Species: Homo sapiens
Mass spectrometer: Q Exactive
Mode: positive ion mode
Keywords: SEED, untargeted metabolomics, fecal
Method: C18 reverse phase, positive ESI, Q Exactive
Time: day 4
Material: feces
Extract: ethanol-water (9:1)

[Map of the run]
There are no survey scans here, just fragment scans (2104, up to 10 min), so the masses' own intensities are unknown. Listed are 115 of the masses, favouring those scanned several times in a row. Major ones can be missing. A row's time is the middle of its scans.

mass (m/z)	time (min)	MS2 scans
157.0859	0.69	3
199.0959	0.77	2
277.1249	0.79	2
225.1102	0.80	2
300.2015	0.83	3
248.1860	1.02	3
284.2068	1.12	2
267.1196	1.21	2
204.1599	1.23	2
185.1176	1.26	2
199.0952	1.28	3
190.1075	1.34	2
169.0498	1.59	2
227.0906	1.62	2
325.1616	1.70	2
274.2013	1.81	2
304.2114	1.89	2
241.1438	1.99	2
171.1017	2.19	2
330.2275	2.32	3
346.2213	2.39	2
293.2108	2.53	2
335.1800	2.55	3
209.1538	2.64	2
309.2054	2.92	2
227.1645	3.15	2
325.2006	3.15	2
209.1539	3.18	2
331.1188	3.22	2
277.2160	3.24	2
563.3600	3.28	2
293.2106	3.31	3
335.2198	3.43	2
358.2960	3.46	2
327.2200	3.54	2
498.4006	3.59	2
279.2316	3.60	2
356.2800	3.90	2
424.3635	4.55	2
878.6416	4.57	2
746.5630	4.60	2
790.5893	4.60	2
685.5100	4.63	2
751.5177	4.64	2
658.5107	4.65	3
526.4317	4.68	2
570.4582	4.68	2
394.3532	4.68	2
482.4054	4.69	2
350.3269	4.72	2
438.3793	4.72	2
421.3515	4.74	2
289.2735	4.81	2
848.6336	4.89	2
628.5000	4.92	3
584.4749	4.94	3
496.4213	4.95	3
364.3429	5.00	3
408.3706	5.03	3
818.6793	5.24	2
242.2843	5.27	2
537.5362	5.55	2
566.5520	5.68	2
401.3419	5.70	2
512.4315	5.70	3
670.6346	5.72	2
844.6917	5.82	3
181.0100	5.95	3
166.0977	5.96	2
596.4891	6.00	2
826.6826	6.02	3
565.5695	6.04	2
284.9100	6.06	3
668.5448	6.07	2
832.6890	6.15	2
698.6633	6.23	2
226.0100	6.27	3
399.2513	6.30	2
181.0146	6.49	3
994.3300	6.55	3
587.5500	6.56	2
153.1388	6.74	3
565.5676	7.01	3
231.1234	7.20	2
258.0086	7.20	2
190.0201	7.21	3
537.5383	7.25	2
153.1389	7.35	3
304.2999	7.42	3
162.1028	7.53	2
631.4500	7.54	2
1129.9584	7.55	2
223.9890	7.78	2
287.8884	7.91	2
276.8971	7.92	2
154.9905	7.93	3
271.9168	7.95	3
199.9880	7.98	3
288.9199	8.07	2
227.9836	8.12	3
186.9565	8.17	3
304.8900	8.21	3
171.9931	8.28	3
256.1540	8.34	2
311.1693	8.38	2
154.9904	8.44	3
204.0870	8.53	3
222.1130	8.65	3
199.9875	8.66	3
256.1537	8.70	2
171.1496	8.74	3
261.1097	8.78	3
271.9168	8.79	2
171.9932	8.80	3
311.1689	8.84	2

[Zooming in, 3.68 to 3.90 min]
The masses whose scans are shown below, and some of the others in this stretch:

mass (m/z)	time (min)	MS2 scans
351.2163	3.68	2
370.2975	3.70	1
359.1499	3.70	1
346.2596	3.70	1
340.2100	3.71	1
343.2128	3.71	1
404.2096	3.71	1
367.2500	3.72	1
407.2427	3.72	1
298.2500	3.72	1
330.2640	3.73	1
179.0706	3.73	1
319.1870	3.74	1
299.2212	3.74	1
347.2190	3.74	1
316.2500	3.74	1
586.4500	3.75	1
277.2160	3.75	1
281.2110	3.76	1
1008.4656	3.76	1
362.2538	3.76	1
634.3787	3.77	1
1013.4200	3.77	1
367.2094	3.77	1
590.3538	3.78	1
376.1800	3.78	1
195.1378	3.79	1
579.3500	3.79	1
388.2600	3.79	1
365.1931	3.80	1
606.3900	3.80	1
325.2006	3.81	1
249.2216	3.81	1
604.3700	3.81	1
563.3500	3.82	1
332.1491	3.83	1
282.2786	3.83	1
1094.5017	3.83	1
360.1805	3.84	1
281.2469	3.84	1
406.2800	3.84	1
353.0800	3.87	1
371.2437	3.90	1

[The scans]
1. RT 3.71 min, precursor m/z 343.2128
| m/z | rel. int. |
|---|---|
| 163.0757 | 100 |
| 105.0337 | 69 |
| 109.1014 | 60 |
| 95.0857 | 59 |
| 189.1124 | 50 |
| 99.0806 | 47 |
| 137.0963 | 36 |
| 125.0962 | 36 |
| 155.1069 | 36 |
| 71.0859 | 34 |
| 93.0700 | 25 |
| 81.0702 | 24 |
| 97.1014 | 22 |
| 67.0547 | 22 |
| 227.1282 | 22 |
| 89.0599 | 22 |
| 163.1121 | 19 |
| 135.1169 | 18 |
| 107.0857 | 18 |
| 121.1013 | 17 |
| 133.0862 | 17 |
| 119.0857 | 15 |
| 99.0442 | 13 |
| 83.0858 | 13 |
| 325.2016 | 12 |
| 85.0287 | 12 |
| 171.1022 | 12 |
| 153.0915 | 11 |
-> Likely formula C18H30O6 ([M+H]+, ion C18H31O6+). Confidence 0.81.
Peak formulas, by exact mass: 67.0547 = C5H7+; 71.0859 = C5H11+; 81.0702 = C6H9+; 83.0858 = C6H11+; 85.0287 = C4H5O2+; 89.0599 = C4H9O2+; 93.0700 = C7H9+; 95.0857 = C7H11+; 97.1014 = C7H13+; 99.0442 = C5H7O2+; 99.0806 = C6H11O+; 105.0337 = C7H5O+; 107.0857 = C8H11+; 109.1014 = C8H13+; 119.0857 = C9H11+; 121.1013 = C9H13+; 125.0962 = C8H13O+; 133.0862 = C6H13O3+; 135.1169 = C10H15+; 137.0963 = C9H13O+; 153.0915 = C9H13O2+; 155.1069 = C9H15O2+; 163.0757 = C10H11O2+; 163.1121 = C11H15O+; 171.1022 = C9H15O3+; 189.1124 = C9H17O4+; 227.1282 = C12H19O4+; 325.2016 = C18H29O5+

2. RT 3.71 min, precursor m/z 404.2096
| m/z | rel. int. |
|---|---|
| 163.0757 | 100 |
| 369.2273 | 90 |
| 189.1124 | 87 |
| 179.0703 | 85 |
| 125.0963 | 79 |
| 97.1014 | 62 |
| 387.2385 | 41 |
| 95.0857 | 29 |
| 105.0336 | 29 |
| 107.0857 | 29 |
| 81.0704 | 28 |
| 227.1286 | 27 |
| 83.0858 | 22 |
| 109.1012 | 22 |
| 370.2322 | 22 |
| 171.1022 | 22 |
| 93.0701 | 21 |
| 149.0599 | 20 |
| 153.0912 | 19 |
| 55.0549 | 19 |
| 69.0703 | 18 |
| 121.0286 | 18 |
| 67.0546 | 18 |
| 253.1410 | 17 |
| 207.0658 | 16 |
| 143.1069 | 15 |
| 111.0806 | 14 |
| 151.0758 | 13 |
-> Small ions: 109.1012 C8H13+, 107.0857 C8H11+, 97.1014 C7H13+, 95.0857 C7H11+, 93.0701 C7H9+, 83.0858 C6H11+, 81.0704 C6H9+, 69.0703 C5H9+, 67.0546 C5H7+, 55.0549 C4H7+.

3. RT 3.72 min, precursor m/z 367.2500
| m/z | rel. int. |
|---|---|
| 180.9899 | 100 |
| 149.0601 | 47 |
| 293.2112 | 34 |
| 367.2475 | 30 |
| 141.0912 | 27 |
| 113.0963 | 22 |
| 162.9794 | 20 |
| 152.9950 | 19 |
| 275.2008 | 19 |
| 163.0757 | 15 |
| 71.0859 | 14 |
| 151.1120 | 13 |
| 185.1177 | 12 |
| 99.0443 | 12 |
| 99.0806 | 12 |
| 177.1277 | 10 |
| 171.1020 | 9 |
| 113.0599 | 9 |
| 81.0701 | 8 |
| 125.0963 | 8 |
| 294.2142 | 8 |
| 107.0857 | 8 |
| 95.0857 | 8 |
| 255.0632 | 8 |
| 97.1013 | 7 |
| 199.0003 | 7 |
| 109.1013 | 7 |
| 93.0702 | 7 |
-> Likely formula C21H34O5 ([M+H]+, ion C21H35O5+). This scan alone may not settle the call. Confidence 0.77.
Peak formulas, by exact mass: 71.0859 = C5H11+; 81.0701 = C6H9+; 93.0702 = C7H9+; 95.0857 = C7H11+; 97.1013 = C7H13+; 99.0443 = C5H7O2+; 99.0806 = C6H11O+; 107.0857 = C8H11+; 109.1013 = C8H13+; 113.0599 = C6H9O2+; 113.0963 = C7H13O+; 125.0963 = C8H13O+; 141.0912 = C8H13O2+; 149.0601 = C9H9O2+; 151.1120 = C10H15O+; 163.0757 = C10H11O2+; 171.1020 = C9H15O3+; 177.1277 = C12H17O+; 185.1177 = C10H17O3+; 275.2008 = C18H27O2+; 293.2112 = C18H29O3+; 367.2475 = precursor

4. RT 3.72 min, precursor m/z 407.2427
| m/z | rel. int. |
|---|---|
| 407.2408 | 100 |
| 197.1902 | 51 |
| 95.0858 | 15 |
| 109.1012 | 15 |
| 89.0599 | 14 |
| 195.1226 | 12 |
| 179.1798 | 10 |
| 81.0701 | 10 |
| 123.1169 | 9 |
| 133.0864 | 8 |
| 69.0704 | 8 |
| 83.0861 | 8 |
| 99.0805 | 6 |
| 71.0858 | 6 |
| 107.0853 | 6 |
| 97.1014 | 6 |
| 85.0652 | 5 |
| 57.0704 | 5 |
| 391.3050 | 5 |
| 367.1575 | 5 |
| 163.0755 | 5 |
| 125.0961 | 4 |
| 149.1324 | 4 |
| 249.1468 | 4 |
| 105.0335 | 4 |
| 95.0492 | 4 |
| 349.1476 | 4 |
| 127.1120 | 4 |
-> Best ion formula, uncertain: C21H36NaO6+. Confidence 0.64.
Peak formulas, by exact mass: 57.0704 = C4H9+; 69.0704 = C5H9+; 71.0858 = C5H11+; 81.0701 = C6H9+; 83.0861 = C6H11+; 85.0652 = C5H9O+; 95.0492 = C6H7O+; 95.0858 = C7H11+; 97.1014 = C7H13+; 99.0805 = C6H11O+; 105.0335 = C7H5O+; 107.0853 = C8H11+; 109.1012 = C8H13+; 123.1169 = C9H15+; 125.0961 = C8H13O+; 127.1120 = C8H15O+; 149.1324 = C11H17+; 163.0755 = C10H11O2+; 179.1798 = C13H23+; 195.1226 = C8H19O5+; 197.1902 = C13H25O+; 249.1468 = C13H22NaO3+; 407.2408 = precursor

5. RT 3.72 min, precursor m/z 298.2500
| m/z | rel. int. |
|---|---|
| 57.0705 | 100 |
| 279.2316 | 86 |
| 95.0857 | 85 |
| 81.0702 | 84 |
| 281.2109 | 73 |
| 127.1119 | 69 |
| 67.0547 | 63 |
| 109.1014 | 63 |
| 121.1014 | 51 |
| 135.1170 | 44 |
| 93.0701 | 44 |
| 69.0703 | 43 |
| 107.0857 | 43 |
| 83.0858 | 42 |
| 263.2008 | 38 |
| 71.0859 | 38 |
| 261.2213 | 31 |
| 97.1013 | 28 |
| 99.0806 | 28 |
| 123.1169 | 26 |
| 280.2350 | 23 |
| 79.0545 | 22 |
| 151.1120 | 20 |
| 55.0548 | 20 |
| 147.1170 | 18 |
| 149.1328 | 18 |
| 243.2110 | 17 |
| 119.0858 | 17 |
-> Small ions: 149.1328 C11H17+, 147.1170 C11H15+, 135.1170 C10H15+, 123.1169 C9H15+, 121.1014 C9H13+, 119.0858 C9H11+, 109.1014 C8H13+, 107.0857 C8H11+, 97.1013 C7H13+, 95.0857 C7H11+, 93.0701 C7H9+, 83.0858 C6H11+, 81.0702 C6H9+, 79.0545 C6H7+, 71.0859 C5H11+, 69.0703 C5H9+, 67.0547 C5H7+, 57.0705 C4H9+, 55.0548 C4H7+. Ranked ion formulas (unconfirmed): C16H32N3O2+ 0.20.

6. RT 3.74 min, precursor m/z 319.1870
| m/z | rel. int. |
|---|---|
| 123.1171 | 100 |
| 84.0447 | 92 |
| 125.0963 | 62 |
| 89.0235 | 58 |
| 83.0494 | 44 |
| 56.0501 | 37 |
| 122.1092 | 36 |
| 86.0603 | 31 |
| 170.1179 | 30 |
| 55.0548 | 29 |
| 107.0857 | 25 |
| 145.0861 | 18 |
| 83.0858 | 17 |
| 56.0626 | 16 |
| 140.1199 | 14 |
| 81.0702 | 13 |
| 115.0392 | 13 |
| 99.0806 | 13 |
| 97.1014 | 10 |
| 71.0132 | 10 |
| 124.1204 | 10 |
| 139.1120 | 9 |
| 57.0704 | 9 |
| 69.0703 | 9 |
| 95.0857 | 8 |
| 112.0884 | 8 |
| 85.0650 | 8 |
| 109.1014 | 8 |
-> Likely formula C14H23NO6 ([M+NH4]+, ion C14H27N2O6+). Another ion of the same compound would help confirm this. Confidence 0.81.
Peak formulas, by exact mass: 55.0548 = C4H7+; 56.0501 = C3H6N+; 57.0704 = C4H9+; 69.0703 = C5H9+; 71.0132 = C3H3O2+; 81.0702 = C6H9+; 83.0494 = C5H7O+; 83.0858 = C6H11+; 84.0447 = C4H6NO+; 85.0650 = C5H9O+; 86.0603 = C4H8NO+; 89.0235 = C3H5O3+; 95.0857 = C7H11+; 97.1014 = C7H13+; 99.0806 = C6H11O+; 107.0857 = C8H11+; 109.1014 = C8H13+; 115.0392 = C5H7O3+; 123.1171 = C9H15+; 125.0963 = C8H13O+; 139.1120 = C9H15O+; 145.0861 = C7H13O3+; 170.1179 = C9H16NO2+

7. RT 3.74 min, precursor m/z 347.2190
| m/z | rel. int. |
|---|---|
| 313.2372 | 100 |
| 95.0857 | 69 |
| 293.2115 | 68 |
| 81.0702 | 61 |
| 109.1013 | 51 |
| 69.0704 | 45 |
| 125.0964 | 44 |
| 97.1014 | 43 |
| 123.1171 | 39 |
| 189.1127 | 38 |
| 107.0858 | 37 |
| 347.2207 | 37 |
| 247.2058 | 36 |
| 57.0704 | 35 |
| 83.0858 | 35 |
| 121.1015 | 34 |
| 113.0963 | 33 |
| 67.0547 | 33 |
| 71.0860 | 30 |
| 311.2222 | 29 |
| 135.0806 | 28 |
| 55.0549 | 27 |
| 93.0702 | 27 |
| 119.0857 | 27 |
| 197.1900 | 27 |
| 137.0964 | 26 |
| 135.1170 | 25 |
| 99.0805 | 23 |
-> Likely formula C19H32O4 ([M+Na]+, ion C19H32NaO4+). This scan alone may not settle the call. Confidence 0.75.
Peak formulas, by exact mass: 55.0549 = C4H7+; 57.0704 = C4H9+; 67.0547 = C5H7+; 69.0704 = C5H9+; 71.0860 = C5H11+; 81.0702 = C6H9+; 83.0858 = C6H11+; 93.0702 = C7H9+; 95.0857 = C7H11+; 97.1014 = C7H13+; 99.0805 = C6H11O+; 107.0858 = C8H11+; 109.1013 = C8H13+; 113.0963 = C7H13O+; 119.0857 = C9H11+; 121.1015 = C9H13+; 123.1171 = C9H15+; 125.0964 = C8H13O+; 135.0806 = C9H11O+; 135.1170 = C10H15+; 137.0964 = C9H13O+; 189.1127 = C9H17O4+; 197.1900 = C13H25O+; 247.2058 = C17H27O+; 293.2115 = C18H29O3+; 311.2222 = C18H31O4+; 347.2207 = precursor

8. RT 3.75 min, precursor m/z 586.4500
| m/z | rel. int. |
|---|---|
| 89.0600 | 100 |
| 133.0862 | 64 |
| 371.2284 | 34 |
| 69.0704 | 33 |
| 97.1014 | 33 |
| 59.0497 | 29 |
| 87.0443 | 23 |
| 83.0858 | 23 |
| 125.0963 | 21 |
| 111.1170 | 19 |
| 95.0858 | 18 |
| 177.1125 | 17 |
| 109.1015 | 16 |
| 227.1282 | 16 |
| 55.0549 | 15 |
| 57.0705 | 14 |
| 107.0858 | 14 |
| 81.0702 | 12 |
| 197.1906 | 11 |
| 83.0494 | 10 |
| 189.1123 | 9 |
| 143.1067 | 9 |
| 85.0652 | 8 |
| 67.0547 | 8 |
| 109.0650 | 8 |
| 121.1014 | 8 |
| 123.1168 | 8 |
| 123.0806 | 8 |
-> Likely formula C29H60O10 ([M+NH4]+, ion C29H64NO10+). Confidence 0.95.
Structure candidates for C29H60O10 [M+NH4]+, most likely first: CCCCCCCCCCCC(O)COCCOCCOCCOCCOCCOCCOCCOCCO (in silico): 0.11; CCCCCCCCCCCOCCOCCOCCOCCOCCOCCOCCOCCOCCO: 0.05; other: 0.84
Peak formulas, by exact mass: 55.0549 = C4H7+; 57.0705 = C4H9+; 59.0497 = C3H7O+; 67.0547 = C5H7+; 69.0704 = C5H9+; 81.0702 = C6H9+; 83.0494 = C5H7O+; 83.0858 = C6H11+; 85.0652 = C5H9O+; 87.0443 = C4H7O2+; 89.0600 = C4H9O2+; 95.0858 = C7H11+; 97.1014 = C7H13+; 107.0858 = C8H11+; 109.0650 = C7H9O+; 109.1015 = C8H13+; 111.1170 = C8H15+; 121.1014 = C9H13+; 123.0806 = C8H11O+; 123.1168 = C9H15+; 125.0963 = C8H13O+; 133.0862 = C6H13O3+; 143.1067 = C8H15O2+; 177.1125 = C8H17O4+; 189.1123 = C9H17O4+; 197.1906 = C13H25O+; 227.1282 = C12H19O4+; 371.2284 = C16H35O9+

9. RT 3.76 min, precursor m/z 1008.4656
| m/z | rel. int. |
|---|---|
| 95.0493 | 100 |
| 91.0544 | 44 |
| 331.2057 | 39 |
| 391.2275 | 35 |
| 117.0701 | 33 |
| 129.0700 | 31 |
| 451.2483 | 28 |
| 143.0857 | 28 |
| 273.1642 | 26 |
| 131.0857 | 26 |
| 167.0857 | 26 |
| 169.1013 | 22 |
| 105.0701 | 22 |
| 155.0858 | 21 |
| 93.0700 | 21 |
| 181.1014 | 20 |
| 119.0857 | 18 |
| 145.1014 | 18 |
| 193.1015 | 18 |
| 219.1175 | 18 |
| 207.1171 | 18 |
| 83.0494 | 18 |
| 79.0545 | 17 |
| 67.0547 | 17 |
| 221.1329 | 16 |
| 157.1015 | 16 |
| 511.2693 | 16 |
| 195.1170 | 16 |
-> Small ions: 169.1013 C13H13+, 157.1015 C12H13+, 155.0858 C12H11+, 145.1014 C11H13+, 143.0857 C11H11+, 131.0857 C10H11+, 129.0700 C10H9+, 119.0857 C9H11+, 117.0701 C9H9+, 105.0701 C8H9+, 93.0700 C7H9+, 91.0544 C7H7+, 79.0545 C6H7+, 67.0547 C5H7+. Possible markers: 91.0544 (benzyl or tropylium).

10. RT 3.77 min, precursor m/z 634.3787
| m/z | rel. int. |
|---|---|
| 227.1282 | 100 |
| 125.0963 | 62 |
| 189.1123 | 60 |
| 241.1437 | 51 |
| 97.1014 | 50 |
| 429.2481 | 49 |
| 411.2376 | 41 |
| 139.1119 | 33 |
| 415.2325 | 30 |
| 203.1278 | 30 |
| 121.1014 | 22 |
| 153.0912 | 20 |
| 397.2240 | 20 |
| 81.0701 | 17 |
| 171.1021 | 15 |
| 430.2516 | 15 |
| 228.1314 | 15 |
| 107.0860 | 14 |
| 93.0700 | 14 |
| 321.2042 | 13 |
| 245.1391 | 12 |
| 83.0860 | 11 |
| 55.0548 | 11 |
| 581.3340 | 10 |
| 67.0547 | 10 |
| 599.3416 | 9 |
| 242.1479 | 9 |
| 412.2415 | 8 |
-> Best ion formula, uncertain: C31H56NO12+.
Peak formulas, by exact mass: 55.0548 = C4H7+; 67.0547 = C5H7+; 81.0701 = C6H9+; 83.0860 = C6H11+; 93.0700 = C7H9+; 97.1014 = C7H13+; 107.0860 = C8H11+; 121.1014 = C9H13+; 125.0963 = C8H13O+; 139.1119 = C9H15O+; 153.0912 = C9H13O2+; 171.1021 = C9H15O3+; 189.1123 = C9H17O4+; 203.1278 = C10H19O4+; 227.1282 = C12H19O4+; 241.1437 = C13H21O4+; 245.1391 = C12H21O5+; 397.2240 = C21H33O7+; 411.2376 = C22H35O7+; 415.2325 = C21H35O8+; 429.2481 = C22H37O8+; 581.3340 = C31H49O10+; 599.3416 = C31H51O11+

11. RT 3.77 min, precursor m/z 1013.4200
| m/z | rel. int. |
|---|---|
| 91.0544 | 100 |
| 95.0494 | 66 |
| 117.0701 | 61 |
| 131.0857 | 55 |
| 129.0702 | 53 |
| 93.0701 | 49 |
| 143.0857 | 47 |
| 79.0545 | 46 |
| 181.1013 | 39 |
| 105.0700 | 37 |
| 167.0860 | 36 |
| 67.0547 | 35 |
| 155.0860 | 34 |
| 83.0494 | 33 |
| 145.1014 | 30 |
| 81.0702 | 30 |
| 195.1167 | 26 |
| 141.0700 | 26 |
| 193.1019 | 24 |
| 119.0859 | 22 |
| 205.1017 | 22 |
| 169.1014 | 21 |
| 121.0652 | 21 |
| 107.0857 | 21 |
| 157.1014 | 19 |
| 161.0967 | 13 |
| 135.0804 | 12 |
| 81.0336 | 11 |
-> Small ions: 169.1014 C13H13+, 157.1014 C12H13+, 155.0860 C12H11+, 145.1014 C11H13+, 143.0857 C11H11+, 141.0700 C11H9+, 131.0857 C10H11+, 129.0702 C10H9+, 119.0859 C9H11+, 117.0701 C9H9+, 107.0857 C8H11+, 105.0700 C8H9+, 93.0701 C7H9+, 91.0544 C7H7+, 81.0702 C6H9+, 79.0545 C6H7+, 67.0547 C5H7+. Possible markers: 91.0544 (benzyl or tropylium).

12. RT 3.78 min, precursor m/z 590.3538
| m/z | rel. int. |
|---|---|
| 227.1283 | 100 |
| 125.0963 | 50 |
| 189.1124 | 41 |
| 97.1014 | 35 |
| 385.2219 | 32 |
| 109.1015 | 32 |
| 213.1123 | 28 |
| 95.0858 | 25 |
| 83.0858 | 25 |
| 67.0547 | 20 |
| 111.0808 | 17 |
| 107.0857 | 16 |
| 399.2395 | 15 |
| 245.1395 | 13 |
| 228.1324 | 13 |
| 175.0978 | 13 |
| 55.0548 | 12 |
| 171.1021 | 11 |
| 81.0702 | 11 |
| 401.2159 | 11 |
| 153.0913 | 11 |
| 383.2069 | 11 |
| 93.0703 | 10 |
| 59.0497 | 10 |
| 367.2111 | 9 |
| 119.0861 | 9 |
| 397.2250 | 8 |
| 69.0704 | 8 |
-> Small ions: 119.0861 C9H11+, 109.1015 C8H13+, 107.0857 C8H11+, 97.1014 C7H13+, 95.0858 C7H11+, 93.0703 C7H9+, 83.0858 C6H11+, 81.0702 C6H9+, 69.0704 C5H9+, 67.0547 C5H7+, 59.0497 C3H7O+, 55.0548 C4H7+. Ranked ion formulas (unconfirmed): C29H52NO11+ 0.28.

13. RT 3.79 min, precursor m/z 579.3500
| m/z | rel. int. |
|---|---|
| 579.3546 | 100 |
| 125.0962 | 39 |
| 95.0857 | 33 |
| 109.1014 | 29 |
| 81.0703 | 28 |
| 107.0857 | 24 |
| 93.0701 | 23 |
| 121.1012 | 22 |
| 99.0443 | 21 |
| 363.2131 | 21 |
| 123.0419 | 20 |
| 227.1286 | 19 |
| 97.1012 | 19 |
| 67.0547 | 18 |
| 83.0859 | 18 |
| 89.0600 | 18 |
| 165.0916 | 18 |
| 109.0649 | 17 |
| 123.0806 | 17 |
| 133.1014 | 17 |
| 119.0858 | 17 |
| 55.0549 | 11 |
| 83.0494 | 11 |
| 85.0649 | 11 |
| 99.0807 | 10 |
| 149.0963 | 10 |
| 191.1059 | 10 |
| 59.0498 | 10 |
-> Small ions: 133.1014 C10H13+, 121.1012 C9H13+, 119.0858 C9H11+, 109.1014 C8H13+, 107.0857 C8H11+, 97.1012 C7H13+, 95.0857 C7H11+, 93.0701 C7H9+, 89.0600 C4H9O2+, 83.0859 C6H11+, 81.0703 C6H9+, 67.0547 C5H7+, 59.0498 C3H7O+, 55.0549 C4H7+. Possible markers: 89.0600 (polyethylene glycol unit). Ranked ion formulas (unconfirmed): C30H52NaO9+ 0.13.

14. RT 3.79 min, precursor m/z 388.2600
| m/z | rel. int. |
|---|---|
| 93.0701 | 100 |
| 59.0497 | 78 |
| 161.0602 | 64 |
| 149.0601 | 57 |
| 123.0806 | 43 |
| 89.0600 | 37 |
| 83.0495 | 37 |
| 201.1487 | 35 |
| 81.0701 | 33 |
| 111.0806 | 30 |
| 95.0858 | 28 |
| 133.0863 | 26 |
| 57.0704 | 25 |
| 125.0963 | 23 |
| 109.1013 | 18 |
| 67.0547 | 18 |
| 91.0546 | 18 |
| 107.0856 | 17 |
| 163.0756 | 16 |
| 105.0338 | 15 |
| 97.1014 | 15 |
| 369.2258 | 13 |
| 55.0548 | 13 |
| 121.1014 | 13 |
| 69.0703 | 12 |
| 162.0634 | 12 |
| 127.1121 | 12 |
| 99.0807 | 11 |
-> Small ions: 121.1014 C9H13+, 109.1013 C8H13+, 107.0856 C8H11+, 97.1014 C7H13+, 95.0858 C7H11+, 93.0701 C7H9+, 91.0546 C7H7+, 89.0600 C4H9O2+, 81.0701 C6H9+, 69.0703 C5H9+, 67.0547 C5H7+, 59.0497 C3H7O+, 57.0704 C4H9+, 55.0548 C4H7+. Possible markers: 91.0546 (benzyl or tropylium), 89.0600 (polyethylene glycol unit).

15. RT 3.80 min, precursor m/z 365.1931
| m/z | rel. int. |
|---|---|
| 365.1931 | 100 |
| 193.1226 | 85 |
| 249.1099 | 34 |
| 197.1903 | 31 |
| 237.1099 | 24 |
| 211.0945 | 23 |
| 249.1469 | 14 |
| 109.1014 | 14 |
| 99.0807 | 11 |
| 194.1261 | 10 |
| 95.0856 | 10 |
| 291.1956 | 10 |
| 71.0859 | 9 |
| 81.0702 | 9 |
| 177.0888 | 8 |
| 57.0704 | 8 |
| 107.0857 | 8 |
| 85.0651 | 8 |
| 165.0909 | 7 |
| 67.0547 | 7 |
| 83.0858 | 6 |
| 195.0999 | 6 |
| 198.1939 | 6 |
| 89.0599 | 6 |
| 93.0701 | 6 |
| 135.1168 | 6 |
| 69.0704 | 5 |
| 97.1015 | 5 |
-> Best ion formula, uncertain: C18H30NaO6+. Another ion of the same compound would help confirm this. Confidence 0.55.
Peak formulas, by exact mass: 57.0704 = C4H9+; 67.0547 = C5H7+; 69.0704 = C5H9+; 71.0859 = C5H11+; 81.0702 = C6H9+; 83.0858 = C6H11+; 85.0651 = C5H9O+; 89.0599 = C4H9O2+; 93.0701 = C7H9+; 95.0856 = C7H11+; 97.1015 = C7H13+; 99.0807 = C6H11O+; 107.0857 = C8H11+; 109.1014 = C8H13+; 135.1168 = C10H15+; 165.0909 = C10H13O2+; 177.0888 = C9H14NaO2+; 193.1226 = C12H17O2+; 195.0999 = C9H16NaO3+; 197.1903 = C13H25O+; 211.0945 = C9H16NaO4+; 237.1099 = C11H18NaO4+; 249.1099 = C12H18NaO4+; 249.1469 = C13H22NaO3+; 291.1956 = C18H27O3+; 365.1931 = precursor

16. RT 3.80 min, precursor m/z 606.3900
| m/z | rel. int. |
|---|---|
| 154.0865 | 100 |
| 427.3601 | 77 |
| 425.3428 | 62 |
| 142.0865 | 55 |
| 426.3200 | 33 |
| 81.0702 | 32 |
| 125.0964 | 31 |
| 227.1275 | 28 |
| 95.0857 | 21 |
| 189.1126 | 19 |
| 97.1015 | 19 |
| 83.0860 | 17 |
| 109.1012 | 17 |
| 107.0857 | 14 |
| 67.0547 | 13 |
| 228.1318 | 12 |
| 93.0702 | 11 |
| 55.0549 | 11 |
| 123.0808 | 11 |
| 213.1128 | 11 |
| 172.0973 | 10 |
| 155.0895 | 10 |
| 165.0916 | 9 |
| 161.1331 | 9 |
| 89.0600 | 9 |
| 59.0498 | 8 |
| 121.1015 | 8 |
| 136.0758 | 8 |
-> Small ions: 161.1331 C12H17+, 121.1015 C9H13+, 109.1012 C8H13+, 107.0857 C8H11+, 97.1015 C7H13+, 95.0857 C7H11+, 93.0702 C7H9+, 89.0600 C4H9O2+, 83.0860 C6H11+, 81.0702 C6H9+, 67.0547 C5H7+, 59.0498 C3H7O+, 55.0549 C4H7+.

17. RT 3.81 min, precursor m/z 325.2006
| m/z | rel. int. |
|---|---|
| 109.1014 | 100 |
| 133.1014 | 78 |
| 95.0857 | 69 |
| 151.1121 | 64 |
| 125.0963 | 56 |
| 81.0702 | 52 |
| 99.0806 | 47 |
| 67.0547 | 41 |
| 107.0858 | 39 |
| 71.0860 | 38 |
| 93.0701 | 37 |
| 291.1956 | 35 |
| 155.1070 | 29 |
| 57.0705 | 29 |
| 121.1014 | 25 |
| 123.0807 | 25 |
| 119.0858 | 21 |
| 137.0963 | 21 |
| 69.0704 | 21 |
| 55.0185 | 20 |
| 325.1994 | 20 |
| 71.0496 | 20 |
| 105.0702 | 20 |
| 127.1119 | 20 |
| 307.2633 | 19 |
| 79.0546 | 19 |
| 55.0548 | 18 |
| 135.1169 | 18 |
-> Best ion formula, uncertain: C18H29O5+. Confidence 0.85.
Peak formulas, by exact mass: 55.0185 = C3H3O+; 55.0548 = C4H7+; 57.0705 = C4H9+; 67.0547 = C5H7+; 69.0704 = C5H9+; 71.0496 = C4H7O+; 71.0860 = C5H11+; 79.0546 = C6H7+; 81.0702 = C6H9+; 93.0701 = C7H9+; 95.0857 = C7H11+; 99.0806 = C6H11O+; 105.0702 = C8H9+; 107.0858 = C8H11+; 109.1014 = C8H13+; 119.0858 = C9H11+; 121.1014 = C9H13+; 123.0807 = C8H11O+; 125.0963 = C8H13O+; 127.1119 = C8H15O+; 133.1014 = C10H13+; 135.1169 = C10H15+; 137.0963 = C9H13O+; 151.1121 = C10H15O+; 155.1070 = C9H15O2+; 325.1994 = precursor

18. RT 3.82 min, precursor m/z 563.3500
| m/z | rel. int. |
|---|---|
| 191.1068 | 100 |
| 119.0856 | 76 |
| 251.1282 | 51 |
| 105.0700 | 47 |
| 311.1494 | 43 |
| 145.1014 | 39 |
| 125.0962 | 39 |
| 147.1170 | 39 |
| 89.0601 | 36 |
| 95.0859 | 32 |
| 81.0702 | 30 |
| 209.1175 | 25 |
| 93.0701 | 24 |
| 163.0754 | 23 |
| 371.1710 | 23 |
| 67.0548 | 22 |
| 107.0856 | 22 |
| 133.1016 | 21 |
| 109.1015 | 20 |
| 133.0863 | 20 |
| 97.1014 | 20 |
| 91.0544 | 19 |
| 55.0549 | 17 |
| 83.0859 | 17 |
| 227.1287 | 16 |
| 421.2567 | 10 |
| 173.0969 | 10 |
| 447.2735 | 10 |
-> Small ions: 147.1170 C11H15+, 145.1014 C11H13+, 133.1016 C10H13+, 119.0856 C9H11+, 109.1015 C8H13+, 107.0856 C8H11+, 105.0700 C8H9+, 97.1014 C7H13+, 95.0859 C7H11+, 93.0701 C7H9+, 91.0544 C7H7+, 89.0601 C4H9O2+, 83.0859 C6H11+, 81.0702 C6H9+, 67.0548 C5H7+, 55.0549 C4H7+. Possible markers: 91.0544 (benzyl or tropylium), 89.0601 (polyethylene glycol unit).

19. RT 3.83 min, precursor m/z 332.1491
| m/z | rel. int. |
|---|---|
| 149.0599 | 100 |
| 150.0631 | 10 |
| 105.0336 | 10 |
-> [M+NH4]+ of C18H18O5; best candidate, uncertain: Diethylene glycol dibenzoate, O=C(OCCOCCOC(=O)c1ccccc1)c1ccccc1. Confidence 0.70. Likely class: Benzene and substituted derivatives.
Structure candidates for C18H18O5 [M+NH4]+, most likely first: Diethylene glycol dibenzoate, O=C(OCCOCCOC(=O)c1ccccc1)c1ccccc1: 0.70; other: 0.30
Peak formulas, by exact mass: 105.0336 = C7H5O+; 149.0599 = C9H9O2+

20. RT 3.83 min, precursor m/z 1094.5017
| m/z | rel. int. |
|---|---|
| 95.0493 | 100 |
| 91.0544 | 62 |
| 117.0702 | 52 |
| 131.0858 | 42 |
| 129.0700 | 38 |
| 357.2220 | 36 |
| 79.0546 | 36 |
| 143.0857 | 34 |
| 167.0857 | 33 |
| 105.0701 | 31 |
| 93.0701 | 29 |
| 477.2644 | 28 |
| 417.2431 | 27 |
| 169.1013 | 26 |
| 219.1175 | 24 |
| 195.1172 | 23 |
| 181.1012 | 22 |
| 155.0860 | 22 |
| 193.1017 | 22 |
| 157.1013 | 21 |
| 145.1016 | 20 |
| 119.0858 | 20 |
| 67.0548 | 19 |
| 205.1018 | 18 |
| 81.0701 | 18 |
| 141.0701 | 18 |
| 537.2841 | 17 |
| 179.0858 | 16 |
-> Small ions: 169.1013 C13H13+, 157.1013 C12H13+, 155.0860 C12H11+, 145.1016 C11H13+, 143.0857 C11H11+, 141.0701 C11H9+, 131.0858 C10H11+, 129.0700 C10H9+, 119.0858 C9H11+, 117.0702 C9H9+, 105.0701 C8H9+, 93.0701 C7H9+, 91.0544 C7H7+, 81.0701 C6H9+, 79.0546 C6H7+, 67.0548 C5H7+. Possible markers: 91.0544 (benzyl or tropylium).

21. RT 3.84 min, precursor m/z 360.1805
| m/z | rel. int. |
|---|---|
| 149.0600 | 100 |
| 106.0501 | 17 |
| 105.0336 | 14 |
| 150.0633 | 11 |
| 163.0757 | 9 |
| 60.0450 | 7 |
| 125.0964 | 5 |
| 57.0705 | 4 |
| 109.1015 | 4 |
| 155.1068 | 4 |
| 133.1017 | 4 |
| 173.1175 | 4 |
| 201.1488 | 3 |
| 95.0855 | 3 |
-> Best ion formula, uncertain: C20H26NO5+. Confidence 0.53.
Peak formulas, by exact mass: 57.0705 = C4H9+; 60.0450 = C2H6NO+; 105.0336 = C7H5O+; 106.0501 = C3H8NO3+; 125.0964 = C8H13O+; 149.0600 = C9H9O2+; 163.0757 = C10H11O2+

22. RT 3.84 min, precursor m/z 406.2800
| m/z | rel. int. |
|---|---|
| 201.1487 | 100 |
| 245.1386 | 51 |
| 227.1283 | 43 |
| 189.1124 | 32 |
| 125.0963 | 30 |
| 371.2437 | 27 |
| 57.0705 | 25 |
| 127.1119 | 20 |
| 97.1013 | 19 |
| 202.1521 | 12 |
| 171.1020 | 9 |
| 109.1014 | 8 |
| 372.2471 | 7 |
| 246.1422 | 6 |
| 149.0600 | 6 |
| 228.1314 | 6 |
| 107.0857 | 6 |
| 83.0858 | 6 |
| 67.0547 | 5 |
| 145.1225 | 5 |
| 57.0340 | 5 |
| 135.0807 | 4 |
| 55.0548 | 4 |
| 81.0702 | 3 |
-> Best ion formula, uncertain: C20H40NO7+.
Peak formulas, by exact mass: 57.0340 = C3H5O+; 57.0705 = C4H9+; 67.0547 = C5H7+; 83.0858 = C6H11+; 97.1013 = C7H13+; 107.0857 = C8H11+; 109.1014 = C8H13+; 125.0963 = C8H13O+; 127.1119 = C8H15O+; 145.1225 = C8H17O2+; 149.0600 = C9H9O2+; 171.1020 = C9H15O3+; 189.1124 = C9H17O4+; 201.1487 = C11H21O3+; 245.1386 = C12H21O5+; 371.2437 = C20H35O6+

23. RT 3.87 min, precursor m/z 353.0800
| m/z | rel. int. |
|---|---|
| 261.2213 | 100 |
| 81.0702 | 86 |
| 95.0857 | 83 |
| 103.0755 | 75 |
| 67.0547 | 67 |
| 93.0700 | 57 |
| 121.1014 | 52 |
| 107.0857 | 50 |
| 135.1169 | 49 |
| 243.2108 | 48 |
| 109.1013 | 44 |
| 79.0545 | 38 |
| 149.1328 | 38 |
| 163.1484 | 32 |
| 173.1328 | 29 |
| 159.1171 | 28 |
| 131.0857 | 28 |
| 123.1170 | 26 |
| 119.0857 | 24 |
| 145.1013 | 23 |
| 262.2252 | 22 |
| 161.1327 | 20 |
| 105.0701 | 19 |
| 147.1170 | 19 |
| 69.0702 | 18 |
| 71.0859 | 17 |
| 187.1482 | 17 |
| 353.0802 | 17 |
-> Elutes with scan 19, and the two masses fit one molecule, C18H18O5, as [M+NH4]+ there and [M+K]+ here. Without that clue: Small ions: 173.1328 C13H17+, 161.1327 C12H17+, 159.1171 C12H15+, 149.1328 C11H17+, 147.1170 C11H15+, 145.1013 C11H13+, 135.1169 C10H15+, 131.0857 C10H11+, 123.1170 C9H15+, 121.1014 C9H13+, 119.0857 C9H11+, 109.1013 C8H13+, 107.0857 C8H11+, 105.0701 C8H9+, 95.0857 C7H11+, 93.0700 C7H9+, 81.0702 C6H9+, 79.0545 C6H7+, 71.0859 C5H11+, 69.0702 C5H9+, 67.0547 C5H7+.

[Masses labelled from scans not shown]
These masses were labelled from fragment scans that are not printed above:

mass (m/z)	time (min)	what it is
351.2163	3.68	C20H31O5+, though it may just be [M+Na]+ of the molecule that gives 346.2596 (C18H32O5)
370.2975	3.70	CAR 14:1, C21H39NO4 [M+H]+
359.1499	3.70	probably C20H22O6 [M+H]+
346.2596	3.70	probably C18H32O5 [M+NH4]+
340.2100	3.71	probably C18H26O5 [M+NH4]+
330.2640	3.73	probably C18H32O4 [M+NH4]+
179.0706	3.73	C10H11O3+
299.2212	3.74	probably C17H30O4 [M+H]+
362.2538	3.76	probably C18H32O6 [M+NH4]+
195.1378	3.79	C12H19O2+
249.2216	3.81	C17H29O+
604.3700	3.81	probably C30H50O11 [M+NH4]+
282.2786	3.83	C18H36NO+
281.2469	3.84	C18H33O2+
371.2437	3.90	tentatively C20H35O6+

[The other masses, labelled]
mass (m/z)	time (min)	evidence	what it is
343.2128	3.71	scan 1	probably C18H30O6 [M+H]+
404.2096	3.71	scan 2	no label
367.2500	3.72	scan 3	probably C21H34O5 [M+H]+
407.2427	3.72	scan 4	tentatively C21H36NaO6+
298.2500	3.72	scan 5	no label
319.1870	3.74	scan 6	probably C14H23NO6 [M+NH4]+
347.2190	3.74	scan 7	probably C19H32O4 [M+Na]+
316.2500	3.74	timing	probably [M+NH4]+ of the molecule that gives 299.2212 (C17H30O4)
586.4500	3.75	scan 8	probably C29H60O10 [M+NH4]+
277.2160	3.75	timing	probably [M+H-2H2O]+ of the molecule that gives 330.2640 (C18H32O4)
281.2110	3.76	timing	probably [M+H-H2O]+ of the molecule that gives 299.2212 (C17H30O4)
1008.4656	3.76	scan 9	no label
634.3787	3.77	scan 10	tentatively C31H56NO12+
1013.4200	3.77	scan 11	no label
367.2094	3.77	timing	probably [M+Na]+ of the molecule that gives 362.2538 (C18H32O6)
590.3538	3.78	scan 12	no label
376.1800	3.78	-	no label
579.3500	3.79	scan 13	no label
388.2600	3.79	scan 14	no label
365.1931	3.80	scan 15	tentatively C18H30NaO6+
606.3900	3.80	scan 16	no label
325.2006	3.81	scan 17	tentatively C18H29O5+
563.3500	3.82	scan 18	no label
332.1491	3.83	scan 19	tentatively Diethylene glycol dibenzoate, C18H18O5 [M+NH4]+, usually a lab contaminant
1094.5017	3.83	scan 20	no label
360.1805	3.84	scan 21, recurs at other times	tentatively C20H26NO5+ (perhaps background, or a peak's tail)
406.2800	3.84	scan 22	tentatively C20H40NO7+
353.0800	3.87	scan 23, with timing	probably [M+K]+ of the molecule that gives 332.1491 (tentatively Diethylene glycol dibenzoate), usually a lab contaminant

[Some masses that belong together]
- At 3.73 min, 2 masses probably come from one molecule, C18H32O4: 330.2640 [M+NH4]+ and 277.2160 [M+H-2H2O]+.
- At 3.74 min, 3 masses probably come from one molecule, C17H30O4: 299.2212 [M+H]+, 316.2500 [M+NH4]+ and 281.2110 [M+H-H2O]+.
- At 3.76 min, 2 masses probably come from one molecule, C18H32O6: 362.2538 [M+NH4]+ and 367.2094 [M+Na]+.
- At 3.83 min, 2 masses probably come from one molecule, tentatively Diethylene glycol dibenzoate (C18H18O5), usually a lab contaminant: 332.1491 [M+NH4]+ and 353.0800 [M+K]+.